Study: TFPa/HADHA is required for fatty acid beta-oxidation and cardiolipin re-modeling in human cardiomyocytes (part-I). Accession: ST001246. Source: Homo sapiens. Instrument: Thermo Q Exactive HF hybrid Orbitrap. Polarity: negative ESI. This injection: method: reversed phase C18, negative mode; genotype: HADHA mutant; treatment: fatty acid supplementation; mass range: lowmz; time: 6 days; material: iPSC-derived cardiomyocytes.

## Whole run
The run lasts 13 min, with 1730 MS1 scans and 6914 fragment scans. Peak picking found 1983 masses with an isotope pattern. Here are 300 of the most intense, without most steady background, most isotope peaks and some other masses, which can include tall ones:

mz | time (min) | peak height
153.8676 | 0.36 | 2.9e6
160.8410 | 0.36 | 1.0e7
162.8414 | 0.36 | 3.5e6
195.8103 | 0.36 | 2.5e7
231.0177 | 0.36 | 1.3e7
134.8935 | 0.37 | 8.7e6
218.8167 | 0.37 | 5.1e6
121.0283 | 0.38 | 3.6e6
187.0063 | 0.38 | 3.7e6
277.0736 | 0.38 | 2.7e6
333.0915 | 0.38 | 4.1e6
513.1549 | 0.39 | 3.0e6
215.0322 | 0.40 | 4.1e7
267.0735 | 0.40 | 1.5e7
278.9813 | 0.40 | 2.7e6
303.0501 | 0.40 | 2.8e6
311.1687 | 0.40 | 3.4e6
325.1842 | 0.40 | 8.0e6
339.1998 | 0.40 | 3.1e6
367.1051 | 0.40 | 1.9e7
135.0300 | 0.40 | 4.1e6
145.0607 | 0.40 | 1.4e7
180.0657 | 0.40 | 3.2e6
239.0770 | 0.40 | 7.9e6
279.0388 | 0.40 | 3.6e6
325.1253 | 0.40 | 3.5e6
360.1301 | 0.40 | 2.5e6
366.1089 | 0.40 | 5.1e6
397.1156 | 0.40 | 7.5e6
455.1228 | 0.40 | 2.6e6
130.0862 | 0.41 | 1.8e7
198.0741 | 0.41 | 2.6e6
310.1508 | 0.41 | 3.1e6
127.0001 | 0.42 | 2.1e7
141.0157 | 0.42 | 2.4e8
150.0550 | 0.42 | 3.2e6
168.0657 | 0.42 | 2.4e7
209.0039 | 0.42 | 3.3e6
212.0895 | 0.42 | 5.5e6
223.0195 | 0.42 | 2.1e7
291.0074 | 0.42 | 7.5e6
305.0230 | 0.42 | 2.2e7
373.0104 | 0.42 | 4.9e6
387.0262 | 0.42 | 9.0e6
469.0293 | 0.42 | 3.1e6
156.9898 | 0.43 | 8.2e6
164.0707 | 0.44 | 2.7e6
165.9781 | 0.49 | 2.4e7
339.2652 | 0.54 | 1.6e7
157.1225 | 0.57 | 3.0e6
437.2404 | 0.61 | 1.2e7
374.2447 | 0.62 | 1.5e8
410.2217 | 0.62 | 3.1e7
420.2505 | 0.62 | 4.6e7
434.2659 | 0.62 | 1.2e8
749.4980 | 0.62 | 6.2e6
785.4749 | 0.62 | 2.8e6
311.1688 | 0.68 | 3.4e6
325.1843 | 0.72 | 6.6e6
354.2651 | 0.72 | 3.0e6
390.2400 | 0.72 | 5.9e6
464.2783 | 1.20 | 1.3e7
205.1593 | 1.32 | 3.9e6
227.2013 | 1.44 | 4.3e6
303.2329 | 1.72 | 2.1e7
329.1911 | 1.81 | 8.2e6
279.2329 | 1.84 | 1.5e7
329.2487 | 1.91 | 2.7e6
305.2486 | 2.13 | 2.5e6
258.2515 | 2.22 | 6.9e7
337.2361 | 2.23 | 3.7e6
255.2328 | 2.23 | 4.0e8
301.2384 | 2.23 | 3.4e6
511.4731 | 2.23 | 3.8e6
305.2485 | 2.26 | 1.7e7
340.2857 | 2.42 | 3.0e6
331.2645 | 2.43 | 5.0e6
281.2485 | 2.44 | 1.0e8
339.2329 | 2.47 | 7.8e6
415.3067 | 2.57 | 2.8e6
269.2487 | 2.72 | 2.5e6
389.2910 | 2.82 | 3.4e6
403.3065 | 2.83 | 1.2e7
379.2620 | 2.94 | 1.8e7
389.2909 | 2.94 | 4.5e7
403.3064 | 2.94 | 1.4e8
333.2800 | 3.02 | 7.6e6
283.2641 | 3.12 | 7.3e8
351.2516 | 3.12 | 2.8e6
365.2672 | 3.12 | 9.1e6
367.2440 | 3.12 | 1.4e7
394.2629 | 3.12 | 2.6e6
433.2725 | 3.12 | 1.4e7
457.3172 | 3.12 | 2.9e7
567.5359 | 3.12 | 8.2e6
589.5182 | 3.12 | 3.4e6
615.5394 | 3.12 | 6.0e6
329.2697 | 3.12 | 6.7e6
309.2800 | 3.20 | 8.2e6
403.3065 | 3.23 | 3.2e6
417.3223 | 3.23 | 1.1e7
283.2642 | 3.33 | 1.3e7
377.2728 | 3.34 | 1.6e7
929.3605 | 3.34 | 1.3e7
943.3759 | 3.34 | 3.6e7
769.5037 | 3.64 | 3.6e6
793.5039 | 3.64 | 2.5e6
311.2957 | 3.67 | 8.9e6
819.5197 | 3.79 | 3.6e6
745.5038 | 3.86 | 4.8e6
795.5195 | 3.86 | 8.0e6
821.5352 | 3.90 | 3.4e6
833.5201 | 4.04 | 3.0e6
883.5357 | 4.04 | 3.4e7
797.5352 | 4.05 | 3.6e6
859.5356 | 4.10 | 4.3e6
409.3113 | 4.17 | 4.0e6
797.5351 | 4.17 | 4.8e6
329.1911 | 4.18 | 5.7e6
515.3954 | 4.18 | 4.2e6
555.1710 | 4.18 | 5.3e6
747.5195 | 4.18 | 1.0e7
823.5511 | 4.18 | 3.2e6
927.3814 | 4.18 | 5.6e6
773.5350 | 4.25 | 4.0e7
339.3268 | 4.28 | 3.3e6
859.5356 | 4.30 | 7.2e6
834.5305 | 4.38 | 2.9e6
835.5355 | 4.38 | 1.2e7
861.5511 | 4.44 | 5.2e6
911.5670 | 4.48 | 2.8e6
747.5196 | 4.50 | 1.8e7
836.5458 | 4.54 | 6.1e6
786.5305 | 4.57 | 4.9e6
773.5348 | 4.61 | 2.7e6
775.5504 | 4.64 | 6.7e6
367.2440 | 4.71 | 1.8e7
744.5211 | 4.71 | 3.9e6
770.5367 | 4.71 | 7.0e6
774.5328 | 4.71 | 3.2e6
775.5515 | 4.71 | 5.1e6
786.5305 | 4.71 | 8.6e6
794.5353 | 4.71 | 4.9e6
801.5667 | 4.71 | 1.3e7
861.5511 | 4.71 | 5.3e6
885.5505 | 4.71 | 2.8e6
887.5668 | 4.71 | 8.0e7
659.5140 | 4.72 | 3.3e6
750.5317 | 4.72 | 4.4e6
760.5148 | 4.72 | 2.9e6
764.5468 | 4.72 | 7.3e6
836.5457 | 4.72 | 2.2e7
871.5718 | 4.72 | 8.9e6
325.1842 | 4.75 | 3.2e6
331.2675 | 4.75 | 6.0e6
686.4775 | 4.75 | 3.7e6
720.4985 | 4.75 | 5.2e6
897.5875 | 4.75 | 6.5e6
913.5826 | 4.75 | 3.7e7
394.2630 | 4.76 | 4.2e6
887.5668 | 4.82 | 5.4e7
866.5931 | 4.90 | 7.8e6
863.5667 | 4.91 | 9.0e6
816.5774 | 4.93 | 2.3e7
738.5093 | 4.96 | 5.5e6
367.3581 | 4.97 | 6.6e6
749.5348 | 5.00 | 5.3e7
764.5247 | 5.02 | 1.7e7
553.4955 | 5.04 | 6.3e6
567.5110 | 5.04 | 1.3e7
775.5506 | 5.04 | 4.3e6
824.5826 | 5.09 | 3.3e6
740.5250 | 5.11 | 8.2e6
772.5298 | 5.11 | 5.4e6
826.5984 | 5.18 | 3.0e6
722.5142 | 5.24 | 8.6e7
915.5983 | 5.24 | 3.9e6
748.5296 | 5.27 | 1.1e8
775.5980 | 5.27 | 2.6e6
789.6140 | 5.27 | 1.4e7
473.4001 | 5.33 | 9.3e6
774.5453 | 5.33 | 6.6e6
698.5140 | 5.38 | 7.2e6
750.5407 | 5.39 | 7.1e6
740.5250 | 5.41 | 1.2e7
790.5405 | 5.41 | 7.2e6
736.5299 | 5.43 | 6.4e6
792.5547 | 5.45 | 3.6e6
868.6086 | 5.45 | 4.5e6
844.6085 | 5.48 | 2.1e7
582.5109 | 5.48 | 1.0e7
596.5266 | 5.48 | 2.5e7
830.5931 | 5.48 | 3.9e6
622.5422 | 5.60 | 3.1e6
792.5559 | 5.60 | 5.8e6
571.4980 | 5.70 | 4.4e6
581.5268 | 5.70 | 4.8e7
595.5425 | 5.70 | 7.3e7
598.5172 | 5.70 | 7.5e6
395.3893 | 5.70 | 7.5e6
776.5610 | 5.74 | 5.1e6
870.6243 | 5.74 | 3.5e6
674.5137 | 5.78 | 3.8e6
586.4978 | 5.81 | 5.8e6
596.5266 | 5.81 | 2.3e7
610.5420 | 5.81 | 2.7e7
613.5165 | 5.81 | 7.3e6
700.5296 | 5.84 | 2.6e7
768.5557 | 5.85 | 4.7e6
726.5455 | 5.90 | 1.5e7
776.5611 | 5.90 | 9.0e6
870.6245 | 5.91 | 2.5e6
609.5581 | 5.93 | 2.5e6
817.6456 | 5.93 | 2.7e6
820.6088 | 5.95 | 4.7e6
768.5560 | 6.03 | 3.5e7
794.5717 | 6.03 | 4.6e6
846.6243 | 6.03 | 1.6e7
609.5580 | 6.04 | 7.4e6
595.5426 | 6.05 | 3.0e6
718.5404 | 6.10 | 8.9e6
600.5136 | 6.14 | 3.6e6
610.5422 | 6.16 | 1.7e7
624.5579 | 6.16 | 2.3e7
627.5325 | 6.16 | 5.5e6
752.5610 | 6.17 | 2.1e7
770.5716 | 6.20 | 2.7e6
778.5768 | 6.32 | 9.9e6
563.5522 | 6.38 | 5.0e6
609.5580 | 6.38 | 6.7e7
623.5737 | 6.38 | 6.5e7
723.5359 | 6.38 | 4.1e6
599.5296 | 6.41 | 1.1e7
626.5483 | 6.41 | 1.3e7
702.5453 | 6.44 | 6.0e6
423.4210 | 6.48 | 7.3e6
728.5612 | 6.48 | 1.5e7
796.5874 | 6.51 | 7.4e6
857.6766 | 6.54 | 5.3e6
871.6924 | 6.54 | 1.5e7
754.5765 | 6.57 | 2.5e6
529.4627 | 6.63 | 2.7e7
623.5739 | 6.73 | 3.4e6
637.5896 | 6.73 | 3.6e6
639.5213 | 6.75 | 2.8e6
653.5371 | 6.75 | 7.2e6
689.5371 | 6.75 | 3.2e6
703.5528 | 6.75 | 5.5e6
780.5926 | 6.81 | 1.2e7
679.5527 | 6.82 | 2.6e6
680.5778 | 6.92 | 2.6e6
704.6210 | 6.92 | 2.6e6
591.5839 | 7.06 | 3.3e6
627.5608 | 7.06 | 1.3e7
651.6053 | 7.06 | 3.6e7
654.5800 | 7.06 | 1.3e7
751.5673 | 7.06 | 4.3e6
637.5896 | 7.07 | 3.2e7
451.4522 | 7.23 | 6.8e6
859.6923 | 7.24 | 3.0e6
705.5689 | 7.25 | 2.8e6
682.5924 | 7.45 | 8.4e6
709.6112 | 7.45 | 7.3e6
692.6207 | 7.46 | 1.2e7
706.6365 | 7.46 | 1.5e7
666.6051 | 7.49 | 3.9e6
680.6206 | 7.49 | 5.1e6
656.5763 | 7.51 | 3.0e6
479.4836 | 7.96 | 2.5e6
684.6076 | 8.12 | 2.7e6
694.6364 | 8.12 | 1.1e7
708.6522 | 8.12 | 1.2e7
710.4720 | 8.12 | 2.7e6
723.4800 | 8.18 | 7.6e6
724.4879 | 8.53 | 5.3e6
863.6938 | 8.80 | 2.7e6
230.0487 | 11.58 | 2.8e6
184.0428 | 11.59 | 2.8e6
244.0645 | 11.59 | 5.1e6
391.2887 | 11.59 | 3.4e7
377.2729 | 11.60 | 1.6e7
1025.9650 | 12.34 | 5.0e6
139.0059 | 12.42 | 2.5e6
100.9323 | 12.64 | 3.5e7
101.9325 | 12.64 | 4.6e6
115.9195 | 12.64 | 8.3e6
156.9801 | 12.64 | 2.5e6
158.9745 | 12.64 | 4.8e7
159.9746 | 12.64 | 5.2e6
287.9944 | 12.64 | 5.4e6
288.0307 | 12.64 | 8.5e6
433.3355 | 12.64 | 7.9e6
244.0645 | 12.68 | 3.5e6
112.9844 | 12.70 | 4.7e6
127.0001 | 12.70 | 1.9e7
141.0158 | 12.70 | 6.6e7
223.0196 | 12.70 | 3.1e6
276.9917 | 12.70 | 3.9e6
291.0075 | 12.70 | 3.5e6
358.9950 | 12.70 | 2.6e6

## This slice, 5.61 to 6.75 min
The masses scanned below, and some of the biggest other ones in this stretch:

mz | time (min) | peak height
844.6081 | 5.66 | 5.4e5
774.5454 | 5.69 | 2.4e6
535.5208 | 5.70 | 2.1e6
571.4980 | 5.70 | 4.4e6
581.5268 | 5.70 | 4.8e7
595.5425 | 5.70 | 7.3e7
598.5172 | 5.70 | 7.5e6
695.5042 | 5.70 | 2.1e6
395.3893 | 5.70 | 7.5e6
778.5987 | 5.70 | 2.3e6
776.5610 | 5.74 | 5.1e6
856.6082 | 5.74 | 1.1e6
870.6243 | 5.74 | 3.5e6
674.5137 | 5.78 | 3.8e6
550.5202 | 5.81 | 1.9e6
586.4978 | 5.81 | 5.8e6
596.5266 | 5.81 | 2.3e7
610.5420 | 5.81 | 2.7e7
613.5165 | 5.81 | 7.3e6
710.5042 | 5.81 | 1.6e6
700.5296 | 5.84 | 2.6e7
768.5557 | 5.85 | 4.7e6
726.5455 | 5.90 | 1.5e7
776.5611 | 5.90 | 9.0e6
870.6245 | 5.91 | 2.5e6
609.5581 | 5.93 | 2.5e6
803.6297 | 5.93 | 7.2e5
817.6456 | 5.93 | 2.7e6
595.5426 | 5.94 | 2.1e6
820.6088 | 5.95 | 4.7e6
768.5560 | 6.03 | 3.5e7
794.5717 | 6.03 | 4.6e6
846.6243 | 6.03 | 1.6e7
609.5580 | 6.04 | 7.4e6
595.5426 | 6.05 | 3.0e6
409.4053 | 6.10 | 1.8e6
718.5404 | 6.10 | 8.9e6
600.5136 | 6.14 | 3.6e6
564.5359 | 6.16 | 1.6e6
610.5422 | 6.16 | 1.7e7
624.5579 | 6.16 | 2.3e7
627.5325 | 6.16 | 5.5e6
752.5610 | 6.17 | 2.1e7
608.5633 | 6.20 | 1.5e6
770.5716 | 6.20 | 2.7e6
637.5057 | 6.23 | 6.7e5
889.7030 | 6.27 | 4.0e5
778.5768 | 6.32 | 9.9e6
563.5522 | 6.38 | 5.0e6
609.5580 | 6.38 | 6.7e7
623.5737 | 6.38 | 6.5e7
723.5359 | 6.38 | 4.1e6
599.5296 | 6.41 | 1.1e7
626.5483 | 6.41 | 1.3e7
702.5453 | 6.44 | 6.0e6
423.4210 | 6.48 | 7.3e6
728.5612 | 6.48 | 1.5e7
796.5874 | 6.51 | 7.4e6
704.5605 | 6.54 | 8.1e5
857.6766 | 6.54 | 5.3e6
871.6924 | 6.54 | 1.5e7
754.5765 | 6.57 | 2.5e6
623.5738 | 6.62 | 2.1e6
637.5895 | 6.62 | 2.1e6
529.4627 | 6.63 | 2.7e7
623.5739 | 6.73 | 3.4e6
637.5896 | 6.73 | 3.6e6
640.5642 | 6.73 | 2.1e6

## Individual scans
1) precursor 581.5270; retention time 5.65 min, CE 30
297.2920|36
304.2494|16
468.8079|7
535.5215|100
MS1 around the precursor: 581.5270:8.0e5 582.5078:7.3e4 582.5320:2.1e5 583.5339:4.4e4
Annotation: The ion is C35H69N2O4-.
Peak assignments:
- 297.2920 C18H37N2O-
- 304.2494 C16H34NO4-
- 535.5215 C34H67N2O2- (CH2O2 lost)

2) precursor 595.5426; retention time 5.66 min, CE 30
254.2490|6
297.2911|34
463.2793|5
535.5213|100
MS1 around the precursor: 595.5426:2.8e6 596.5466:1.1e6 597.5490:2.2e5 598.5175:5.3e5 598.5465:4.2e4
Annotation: Elutes with scan 1, and together they fit one molecule, C34H68N2O2, as [M+HCOO]- there and [M+CH3COO]- here. So this ion is probably C36H71N2O4-.
Peak assignments:
- 254.2490 C16H32NO-
- 297.2911 C18H37N2O-
- 535.5213 C34H67N2O2- (C2H4O2 lost)

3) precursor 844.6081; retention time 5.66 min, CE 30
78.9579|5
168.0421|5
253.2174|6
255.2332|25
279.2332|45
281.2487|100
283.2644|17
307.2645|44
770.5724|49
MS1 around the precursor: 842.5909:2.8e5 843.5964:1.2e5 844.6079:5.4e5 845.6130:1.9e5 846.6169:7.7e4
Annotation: phosphatidylcholine; PC 18:1_18:1; C44H84NO8P; [M+CH3COO]-.
Peak assignments:
- 168.0421 C4H11NO4P-
- 253.2174 C16H29O2-
- 255.2332 C16H31O2-
- 279.2332 C18H31O2-
- 281.2487 C18H33O2-
- 283.2644 C18H35O2-
- 307.2645 C20H35O2-
- 770.5724 C43H81NO8P- (C3H6O2 lost)

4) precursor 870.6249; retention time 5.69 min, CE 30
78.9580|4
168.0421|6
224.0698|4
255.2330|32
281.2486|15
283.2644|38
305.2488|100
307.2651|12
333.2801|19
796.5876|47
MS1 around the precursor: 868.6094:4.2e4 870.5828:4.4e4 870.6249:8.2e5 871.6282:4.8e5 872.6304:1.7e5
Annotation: Fragments are those of a phosphatidylcholine. Mass fits PC 38:3, C46H86NO8P, as [M+CH3COO]-.
Peak assignments:
- 168.0421 C4H11NO4P-
- 224.0698 C7H15NO5P-
- 255.2330 C16H31O2-
- 281.2486 C18H33O2-
- 283.2644 C18H35O2-
- 305.2488 C20H33O2-
- 307.2651 C20H35O2-
- 333.2801 C22H37O2-
- 796.5876 C45H83NO8P- (C3H6O2 lost)

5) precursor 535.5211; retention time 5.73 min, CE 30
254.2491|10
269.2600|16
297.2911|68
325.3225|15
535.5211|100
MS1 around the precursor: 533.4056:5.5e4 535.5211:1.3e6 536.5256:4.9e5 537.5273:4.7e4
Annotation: Appears at about the same time as scan 1, and together they fit one molecule, C34H68N2O2, as [M+HCOO]- there and [M-H]- here. That would make the ion C34H67N2O2-.
Peak assignments:
- 254.2491 C16H32NO-
- 269.2600 C16H33N2O-
- 297.2911 C18H37N2O-
- 325.3225 C20H41N2O-
- 535.5211 precursor

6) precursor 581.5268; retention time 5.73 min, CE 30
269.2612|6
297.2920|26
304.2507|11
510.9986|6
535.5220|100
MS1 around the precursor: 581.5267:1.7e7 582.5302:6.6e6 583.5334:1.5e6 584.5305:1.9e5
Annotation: The ion is C35H69N2O4-.
Peak assignments:
- 297.2920 C18H37N2O-
- 535.5220 C34H67N2O2- (CH2O2 lost)

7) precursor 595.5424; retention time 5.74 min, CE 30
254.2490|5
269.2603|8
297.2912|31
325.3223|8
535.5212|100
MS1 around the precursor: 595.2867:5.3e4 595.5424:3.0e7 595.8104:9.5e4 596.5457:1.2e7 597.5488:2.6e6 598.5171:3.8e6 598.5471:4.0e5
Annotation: Elutes with scan 1, and together they fit one molecule, C34H68N2O2, as [M+HCOO]- there and [M+CH3COO]- here. The ion is then C36H71N2O4-.
Peak assignments:
- 254.2490 C16H32NO-
- 269.2603 C16H33N2O-
- 297.2912 C18H37N2O-
- 325.3223 C20H41N2O-
- 535.5212 C34H67N2O2- (C2H4O2 lost)

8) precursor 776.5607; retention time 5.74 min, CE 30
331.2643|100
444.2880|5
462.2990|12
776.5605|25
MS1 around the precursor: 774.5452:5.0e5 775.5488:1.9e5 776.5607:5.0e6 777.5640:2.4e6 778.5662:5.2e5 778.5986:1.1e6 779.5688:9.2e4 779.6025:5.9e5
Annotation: Ion C45H79NO7P-, likely [M-H]- of C45H80NO7P; structure open. Class: Glycerophospholipids.
Peak assignments:
- 331.2643 C22H35O2-
- 444.2880 C23H43NO5P-
- 462.2990 C23H45NO6P-
- 776.5605 precursor

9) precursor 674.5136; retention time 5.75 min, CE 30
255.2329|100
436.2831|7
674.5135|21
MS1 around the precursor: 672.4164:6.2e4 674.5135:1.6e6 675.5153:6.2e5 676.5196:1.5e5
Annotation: Ion C37H73NO7P-, likely [M-H]- of C37H74NO7P; structure open.
Peak assignments:
- 255.2329 C16H31O2-
- 436.2831 C21H43NO6P-
- 674.5135 precursor

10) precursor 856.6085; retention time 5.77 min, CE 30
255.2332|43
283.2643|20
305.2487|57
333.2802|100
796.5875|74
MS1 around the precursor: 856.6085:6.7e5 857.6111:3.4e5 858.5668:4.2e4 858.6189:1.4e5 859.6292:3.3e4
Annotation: Comes out with scan 4, and together they fit one molecule, C46H86NO8P, as [M+CH3COO]- there and [M+HCOO]- here. Level 3: PC 38:3 | C46H86NO8P | [M+HCOO]-.
Peak assignments:
- 255.2332 C16H31O2-
- 283.2643 C18H35O2-
- 305.2487 C20H33O2-
- 333.2802 C22H37O2-
- 796.5875 C45H83NO8P- (C2H4O2 lost)

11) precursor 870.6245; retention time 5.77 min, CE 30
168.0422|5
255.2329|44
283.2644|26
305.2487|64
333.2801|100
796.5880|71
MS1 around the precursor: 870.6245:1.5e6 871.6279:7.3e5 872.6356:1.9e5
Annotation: PC 38:3, C46H86NO8P, [M+CH3COO]-; phosphatidylcholine by its class-specific fragments.
Peak assignments:
- 168.0422 C4H11NO4P-
- 255.2329 C16H31O2-
- 283.2644 C18H35O2-
- 305.2487 C20H33O2-
- 333.2801 C22H37O2-
- 796.5880 C45H83NO8P- (C3H6O2 lost)

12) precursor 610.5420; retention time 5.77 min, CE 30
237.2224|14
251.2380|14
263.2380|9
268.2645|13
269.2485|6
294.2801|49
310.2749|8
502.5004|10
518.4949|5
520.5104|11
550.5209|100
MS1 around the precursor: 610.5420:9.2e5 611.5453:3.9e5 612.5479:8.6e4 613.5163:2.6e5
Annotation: Cer 35:1;O2, C35H69NO3, [M+CH3COO]- (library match).
Peak assignments:
- 237.2224 C16H29O-
- 251.2380 C17H31O-
- 263.2380 C18H31O-
- 268.2645 C17H34NO-
- 269.2485 C17H33O2-
- 294.2801 C19H36NO-
- 310.2749 C19H36NO2-
- 502.5004 C34H64NO-
- 518.4949 C34H64NO2- (C3H8O3 lost)
- 520.5104 C34H66NO2- (C3H6O3 lost)
- 550.5209 C35H68NO3- (C2H4O2 lost)

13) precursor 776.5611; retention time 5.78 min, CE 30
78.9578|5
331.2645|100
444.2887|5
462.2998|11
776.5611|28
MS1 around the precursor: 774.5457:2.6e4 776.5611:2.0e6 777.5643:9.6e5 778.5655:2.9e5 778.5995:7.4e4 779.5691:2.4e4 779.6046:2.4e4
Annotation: Ion C45H79NO7P-, likely [M-H]- of C45H80NO7P; structure open.
Peak assignments:
- 331.2645 C22H35O2-
- 444.2887 C23H43NO5P-
- 462.2998 C23H45NO6P-
- 776.5611 precursor

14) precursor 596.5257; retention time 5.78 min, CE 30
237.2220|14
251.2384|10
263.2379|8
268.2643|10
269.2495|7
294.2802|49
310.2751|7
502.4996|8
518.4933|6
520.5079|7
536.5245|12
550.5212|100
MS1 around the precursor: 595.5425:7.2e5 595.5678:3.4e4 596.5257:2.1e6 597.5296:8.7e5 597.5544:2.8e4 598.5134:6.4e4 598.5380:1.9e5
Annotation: Comes out with scan 12, and the two masses fit one molecule, C35H69NO3, as [M+CH3COO]- there and [M+HCOO]- here. That would make the ion C36H70NO5-.
Peak assignments:
- 237.2220 C16H29O-
- 251.2384 C17H31O-
- 263.2379 C18H31O-
- 268.2643 C17H34NO-
- 269.2495 C17H33O2-
- 294.2802 C19H36NO-
- 310.2751 C19H36NO2-
- 502.4996 C34H64NO- (C2H6O4 lost)
- 518.4933 C34H64NO2- (C2H6O3 lost)
- 550.5212 C35H68NO3- (CH2O2 lost)

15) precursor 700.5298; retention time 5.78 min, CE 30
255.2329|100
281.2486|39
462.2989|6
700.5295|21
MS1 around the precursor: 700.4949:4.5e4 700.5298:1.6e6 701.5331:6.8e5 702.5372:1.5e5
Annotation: Ion C39H75NO7P-, likely [M-H]- of C39H76NO7P; structure open.
Peak assignments:
- 255.2329 C16H31O2-
- 281.2486 C18H33O2-
- 462.2989 C23H45NO6P-
- 700.5295 precursor

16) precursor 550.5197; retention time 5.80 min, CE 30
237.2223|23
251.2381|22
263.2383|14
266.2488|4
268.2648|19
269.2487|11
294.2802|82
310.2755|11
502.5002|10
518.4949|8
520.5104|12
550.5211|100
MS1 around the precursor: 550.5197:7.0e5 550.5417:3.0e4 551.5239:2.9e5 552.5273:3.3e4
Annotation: Comes out with scan 12, and together they fit one molecule, C35H69NO3, as [M+CH3COO]- there and [M-H]- here. C35H69NO3, seen as [M-H]-: Cer 35:1;O2.
Peak assignments:
- 237.2223 C16H29O-
- 251.2381 C17H31O-
- 263.2383 C18H31O-
- 268.2648 C17H34NO-
- 269.2487 C17H33O2-
- 294.2802 C19H36NO-
- 310.2755 C19H36NO2-
- 502.5002 C34H64NO- (CH4O2 lost)
- 518.4949 C34H64NO2- (CH4O lost)
- 520.5104 C34H66NO2- (CH2O lost)
- 550.5211 precursor

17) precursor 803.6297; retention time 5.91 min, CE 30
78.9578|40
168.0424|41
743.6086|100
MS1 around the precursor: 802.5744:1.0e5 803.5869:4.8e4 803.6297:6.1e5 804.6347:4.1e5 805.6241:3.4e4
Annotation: Lipid SM 38:1;O2 (C43H87N2O6P, [M+HCOO]-); chains and positions are not fixed.
Peak assignments:
- 168.0424 C4H11NO4P-
- 743.6086 C42H84N2O6P- (C2H4O2 lost)

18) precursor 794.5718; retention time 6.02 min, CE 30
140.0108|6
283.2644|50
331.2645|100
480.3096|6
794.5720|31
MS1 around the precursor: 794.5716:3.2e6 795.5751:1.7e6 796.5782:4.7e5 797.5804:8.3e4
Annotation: PE 18:0_22:4, C45H82NO8P, [M-H]-; phosphatidylethanolamine by its class-specific fragments.
Peak assignments:
- 283.2644 C18H35O2-
- 331.2645 C22H35O2-
- 480.3096 C23H47NO7P-
- 794.5720 precursor

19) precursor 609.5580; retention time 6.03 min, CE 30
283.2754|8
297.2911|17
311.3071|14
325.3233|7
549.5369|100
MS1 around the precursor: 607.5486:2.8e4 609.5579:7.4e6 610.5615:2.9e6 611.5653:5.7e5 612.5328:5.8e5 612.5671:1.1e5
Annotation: The ion is C37H73N2O4-.
Peak assignments:
- 283.2754 C17H35N2O-
- 297.2911 C18H37N2O-
- 311.3071 C19H39N2O-
- 325.3233 C20H41N2O-
- 549.5369 C35H69N2O2- (C2H4O2 lost)

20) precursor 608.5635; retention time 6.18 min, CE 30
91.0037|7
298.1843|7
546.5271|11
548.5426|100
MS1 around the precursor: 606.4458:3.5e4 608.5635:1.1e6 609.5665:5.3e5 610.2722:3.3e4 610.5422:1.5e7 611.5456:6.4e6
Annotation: The ion is C38H74NO4-.
Peak assignments:
- 91.0037 C2H3O4-
- 546.5271 C36H68NO2- (C2H6O2 lost)
- 548.5426 C36H70NO2- (C2H4O2 lost)

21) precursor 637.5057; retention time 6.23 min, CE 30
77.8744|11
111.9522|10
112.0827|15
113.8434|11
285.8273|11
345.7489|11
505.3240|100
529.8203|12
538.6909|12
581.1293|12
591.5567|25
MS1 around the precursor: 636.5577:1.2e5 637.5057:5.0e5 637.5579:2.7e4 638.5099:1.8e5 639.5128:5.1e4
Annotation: Reads as inorganic or metal-containing ion.

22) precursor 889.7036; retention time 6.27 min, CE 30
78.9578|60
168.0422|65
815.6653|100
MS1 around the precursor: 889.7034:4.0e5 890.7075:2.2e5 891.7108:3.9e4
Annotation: Lipid SM 42:1;O3 (C47H95N2O7P, [M+CH3COO]-); chains and positions are not fixed.
Peak assignments:
- 168.0422 C4H11NO4P-
- 815.6653 C46H92N2O7P- (C3H6O2 lost)

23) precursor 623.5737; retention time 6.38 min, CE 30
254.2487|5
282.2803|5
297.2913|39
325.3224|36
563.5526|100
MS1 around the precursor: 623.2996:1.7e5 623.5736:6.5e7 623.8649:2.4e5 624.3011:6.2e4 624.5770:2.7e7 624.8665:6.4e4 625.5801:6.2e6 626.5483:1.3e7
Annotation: The ion is C38H75N2O4-.
Peak assignments:
- 254.2487 C16H32NO-
- 282.2803 C18H36NO-
- 297.2913 C18H37N2O-
- 325.3224 C20H41N2O-
- 563.5526 C36H71N2O2- (C2H4O2 lost)

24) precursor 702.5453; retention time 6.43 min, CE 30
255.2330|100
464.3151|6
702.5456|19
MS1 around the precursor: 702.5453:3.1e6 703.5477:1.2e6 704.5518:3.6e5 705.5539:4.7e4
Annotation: The ion is C39H77NO7P-. Class: Glycerophospholipids.
Peak assignments:
- 255.2330 C16H31O2-
- 464.3151 C23H47NO6P-
- 702.5456 precursor

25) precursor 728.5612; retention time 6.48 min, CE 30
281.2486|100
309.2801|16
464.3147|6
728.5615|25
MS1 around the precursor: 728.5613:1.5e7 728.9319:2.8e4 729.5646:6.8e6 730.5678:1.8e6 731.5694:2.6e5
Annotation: The ion is C41H79NO7P-. Class: Glycerophospholipids.
Peak assignments:
- 281.2486 C18H33O2-
- 309.2801 C20H37O2-
- 464.3147 C23H47NO6P-
- 728.5615 precursor

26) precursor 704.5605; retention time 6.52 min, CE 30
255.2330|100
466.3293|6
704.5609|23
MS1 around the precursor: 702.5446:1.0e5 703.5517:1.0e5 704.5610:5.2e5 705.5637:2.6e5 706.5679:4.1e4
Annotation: The ion is C39H79NO7P-. Class: Glycerophospholipids.
Peak assignments:
- 255.2330 C16H31O2-
- 466.3293 C23H49NO6P-
- 704.5609 precursor

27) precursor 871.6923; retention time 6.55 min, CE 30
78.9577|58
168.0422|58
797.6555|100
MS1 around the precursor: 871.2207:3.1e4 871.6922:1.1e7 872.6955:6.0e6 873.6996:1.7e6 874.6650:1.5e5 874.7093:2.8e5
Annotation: Ion C49H96N2O8P-, likely [M+CH3COO]- of C47H93N2O6P; structure open.
Peak assignments:
- 168.0422 C4H11NO4P-
- 797.6555 C46H90N2O6P- (C3H6O2 lost)

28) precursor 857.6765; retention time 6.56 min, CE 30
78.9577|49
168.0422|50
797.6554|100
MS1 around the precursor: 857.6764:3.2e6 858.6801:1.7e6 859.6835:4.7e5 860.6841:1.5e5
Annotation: Appears at about the same time as scan 27, and the two masses fit one molecule, C47H93N2O6P, as [M+CH3COO]- there and [M+HCOO]- here. Lipid SM 42:2;O2 (C47H93N2O6P, [M+HCOO]-); chains and positions are not fixed.
Peak assignments:
- 168.0422 C4H11NO4P-
- 797.6554 C46H90N2O6P- (C2H4O2 lost)

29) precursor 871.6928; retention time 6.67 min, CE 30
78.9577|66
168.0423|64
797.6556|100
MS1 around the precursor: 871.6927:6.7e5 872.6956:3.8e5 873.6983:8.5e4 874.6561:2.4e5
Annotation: Elutes with scan 28, and the two masses fit one molecule, C47H93N2O6P, as [M+HCOO]- there and [M+CH3COO]- here. That would make the ion C49H96N2O8P-.
Peak assignments:
- 168.0423 C4H11NO4P-
- 797.6556 C46H90N2O6P- (C3H6O2 lost)

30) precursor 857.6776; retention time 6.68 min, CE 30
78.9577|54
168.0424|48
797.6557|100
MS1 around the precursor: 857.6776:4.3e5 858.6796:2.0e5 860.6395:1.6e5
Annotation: Comes out with scan 27, and together they fit one molecule, C47H93N2O6P, as [M+CH3COO]- there and [M+HCOO]- here. Lipid: SM 42:2;O2 (C47H93N2O6P, [M+HCOO]-).
Peak assignments:
- 168.0424 C4H11NO4P-
- 797.6557 C46H90N2O6P- (C2H4O2 lost)

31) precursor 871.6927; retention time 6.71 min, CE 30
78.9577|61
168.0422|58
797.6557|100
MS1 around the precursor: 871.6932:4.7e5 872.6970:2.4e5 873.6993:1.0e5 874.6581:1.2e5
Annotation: Appears at about the same time as scan 28, and the two masses fit one molecule, C47H93N2O6P, as [M+HCOO]- there and [M+CH3COO]- here. That would make the ion C49H96N2O8P-.
Peak assignments:
- 168.0422 C4H11NO4P-
- 797.6557 C46H90N2O6P- (C3H6O2 lost)

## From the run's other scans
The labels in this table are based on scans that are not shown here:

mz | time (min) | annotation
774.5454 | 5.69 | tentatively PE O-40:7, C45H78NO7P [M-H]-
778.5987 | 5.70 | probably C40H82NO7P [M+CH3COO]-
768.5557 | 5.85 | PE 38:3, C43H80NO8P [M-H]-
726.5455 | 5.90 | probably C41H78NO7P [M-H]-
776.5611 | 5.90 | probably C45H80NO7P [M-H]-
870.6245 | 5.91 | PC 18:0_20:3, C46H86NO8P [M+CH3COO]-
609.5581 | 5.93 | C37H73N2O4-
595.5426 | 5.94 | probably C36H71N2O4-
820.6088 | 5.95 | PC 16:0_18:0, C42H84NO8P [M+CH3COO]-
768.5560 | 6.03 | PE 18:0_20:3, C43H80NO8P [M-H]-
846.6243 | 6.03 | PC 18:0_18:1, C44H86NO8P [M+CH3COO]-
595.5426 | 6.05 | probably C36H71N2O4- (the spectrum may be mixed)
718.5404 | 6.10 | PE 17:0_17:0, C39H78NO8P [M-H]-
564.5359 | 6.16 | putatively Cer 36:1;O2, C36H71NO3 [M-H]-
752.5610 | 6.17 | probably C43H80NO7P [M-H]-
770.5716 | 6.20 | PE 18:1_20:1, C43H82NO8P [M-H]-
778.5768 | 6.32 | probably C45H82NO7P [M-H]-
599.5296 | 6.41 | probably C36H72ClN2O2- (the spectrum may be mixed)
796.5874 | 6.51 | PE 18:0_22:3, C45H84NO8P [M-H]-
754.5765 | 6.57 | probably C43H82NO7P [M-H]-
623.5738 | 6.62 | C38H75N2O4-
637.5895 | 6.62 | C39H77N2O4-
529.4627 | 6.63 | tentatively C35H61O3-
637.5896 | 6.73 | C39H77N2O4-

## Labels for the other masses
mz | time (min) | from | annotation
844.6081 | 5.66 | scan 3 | PC 18:1_18:1, C44H84NO8P [M+CH3COO]-
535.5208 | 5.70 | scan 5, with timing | probably [M-H]- of the molecule that gives 595.5425 (C34H68N2O2)
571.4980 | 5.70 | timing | probably [M+Cl]- of the molecule that gives 595.5425 (C34H68N2O2)
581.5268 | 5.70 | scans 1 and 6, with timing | probably [M+HCOO]- of the molecule that gives 595.5425 (C34H68N2O2)
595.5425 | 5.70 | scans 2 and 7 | C36H71N2O4-, which with 535.5208, 581.5268, 571.4980 and 598.5172 fits [M+CH3COO]- of C34H68N2O2
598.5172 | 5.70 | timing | probably [M+NO3]- of the molecule that gives 595.5425 (C34H68N2O2)
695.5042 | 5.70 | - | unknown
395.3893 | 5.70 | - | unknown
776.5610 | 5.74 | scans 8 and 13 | probably C45H80NO7P [M-H]-
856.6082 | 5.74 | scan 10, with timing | probably [M+HCOO]- of the molecule that gives 870.6243 (PC 38:3)
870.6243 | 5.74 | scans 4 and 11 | PC 38:3, C46H86NO8P [M+CH3COO]-
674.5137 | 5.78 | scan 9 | probably C37H74NO7P [M-H]-
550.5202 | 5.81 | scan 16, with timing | probably [M-H]- of the molecule that gives 610.5420 (putatively Cer 35:1;O2)
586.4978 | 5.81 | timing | probably [M+Cl]- of the molecule that gives 610.5420 (putatively Cer 35:1;O2)
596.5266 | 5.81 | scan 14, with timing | probably [M+HCOO]- of the molecule that gives 610.5420 (putatively Cer 35:1;O2)
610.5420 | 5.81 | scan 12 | putatively Cer 35:1;O2, C35H69NO3 [M+CH3COO]-
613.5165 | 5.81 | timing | probably [M+NO3]- of the molecule that gives 610.5420 (putatively Cer 35:1;O2)
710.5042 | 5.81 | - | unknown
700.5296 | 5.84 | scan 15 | probably C39H76NO7P [M-H]-
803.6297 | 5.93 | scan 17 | SM 38:1;O2, C43H87N2O6P [M+HCOO]-
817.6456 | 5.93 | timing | probably [M+CH3COO]- of the molecule that gives 803.6297 (SM 38:1;O2)
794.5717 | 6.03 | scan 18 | PE 18:0_22:4, C45H82NO8P [M-H]-
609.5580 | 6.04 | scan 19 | C37H73N2O4-
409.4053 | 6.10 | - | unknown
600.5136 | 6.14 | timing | probably [M+Cl]- of the molecule that gives 564.5359 (putatively Cer 36:1;O2)
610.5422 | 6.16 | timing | probably [M+HCOO]- of the molecule that gives 564.5359 (putatively Cer 36:1;O2)
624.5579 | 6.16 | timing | probably [M+CH3COO]- of the molecule that gives 564.5359 (putatively Cer 36:1;O2)
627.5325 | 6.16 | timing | probably [M+NO3]- of the molecule that gives 564.5359 (putatively Cer 36:1;O2)
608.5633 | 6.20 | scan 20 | C38H74NO4-
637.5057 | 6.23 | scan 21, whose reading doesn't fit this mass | unknown
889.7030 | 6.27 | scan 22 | SM 42:1;O3, C47H95N2O7P [M+CH3COO]-
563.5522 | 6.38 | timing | probably [M-H]- of the molecule that gives 623.5737 (C36H72N2O2)
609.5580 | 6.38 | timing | probably [M+HCOO]- of the molecule that gives 623.5737 (C36H72N2O2)
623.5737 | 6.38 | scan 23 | C38H75N2O4-, which with 563.5522 and 609.5580 fits [M+CH3COO]- of C36H72N2O2
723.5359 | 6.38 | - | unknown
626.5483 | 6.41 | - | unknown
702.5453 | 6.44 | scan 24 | C39H77NO7P-
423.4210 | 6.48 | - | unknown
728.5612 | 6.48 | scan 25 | C41H79NO7P-
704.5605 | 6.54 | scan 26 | C39H79NO7P-
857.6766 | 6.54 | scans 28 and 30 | SM 42:2;O2, C47H93N2O6P [M+HCOO]-
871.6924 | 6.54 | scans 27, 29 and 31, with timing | probably [M+CH3COO]- of the molecule that gives 857.6766 (SM 42:2;O2)
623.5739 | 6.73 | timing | probably [M+HCOO]- of the molecule that gives 637.5896 (C37H74N2O2)
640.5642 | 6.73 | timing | probably [M+NO3]- of the molecule that gives 637.5896 (C37H74N2O2)

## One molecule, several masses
- At 5.70 min, 5 masses probably come from one molecule, C34H68N2O2: 595.5425 [M+CH3COO]-, 535.5208 [M-H]-, 581.5268 [M+HCOO]-, 571.4980 [M+Cl]- and 598.5172 [M+NO3]-.
- At 5.74 min, 2 masses probably come from one molecule, PC 38:3 (C46H86NO8P): 870.6243 [M+CH3COO]- and 856.6082 [M+HCOO]-.
- At 5.81 min, 5 masses probably come from one molecule, putatively Cer 35:1;O2 (C35H69NO3): 610.5420 [M+CH3COO]-, 550.5202 [M-H]-, 596.5266 [M+HCOO]-, 586.4978 [M+Cl]- and 613.5165 [M+NO3]-.
- At 5.93 min, 2 masses probably come from one molecule, SM 38:1;O2 (C43H87N2O6P): 803.6297 [M+HCOO]- and 817.6456 [M+CH3COO]-.
- At 6.16 min, 5 masses probably come from one molecule, putatively Cer 36:1;O2 (C36H71NO3): 564.5359 [M-H]-, 610.5422 [M+HCOO]-, 624.5579 [M+CH3COO]-, 600.5136 [M+Cl]- and 627.5325 [M+NO3]-.
- At 6.38 min, 3 masses probably come from one molecule, C36H72N2O2: 623.5737 [M+CH3COO]-, 563.5522 [M-H]- and 609.5580 [M+HCOO]-.
- At 6.54 min, 2 masses probably come from one molecule, SM 42:2;O2 (C47H93N2O6P): 857.6766 [M+HCOO]- and 871.6924 [M+CH3COO]-.
- At 6.73 min, 3 masses probably come from one molecule, C37H74N2O2: 637.5896 [M+CH3COO]-, 623.5739 [M+HCOO]- and 640.5642 [M+NO3]-.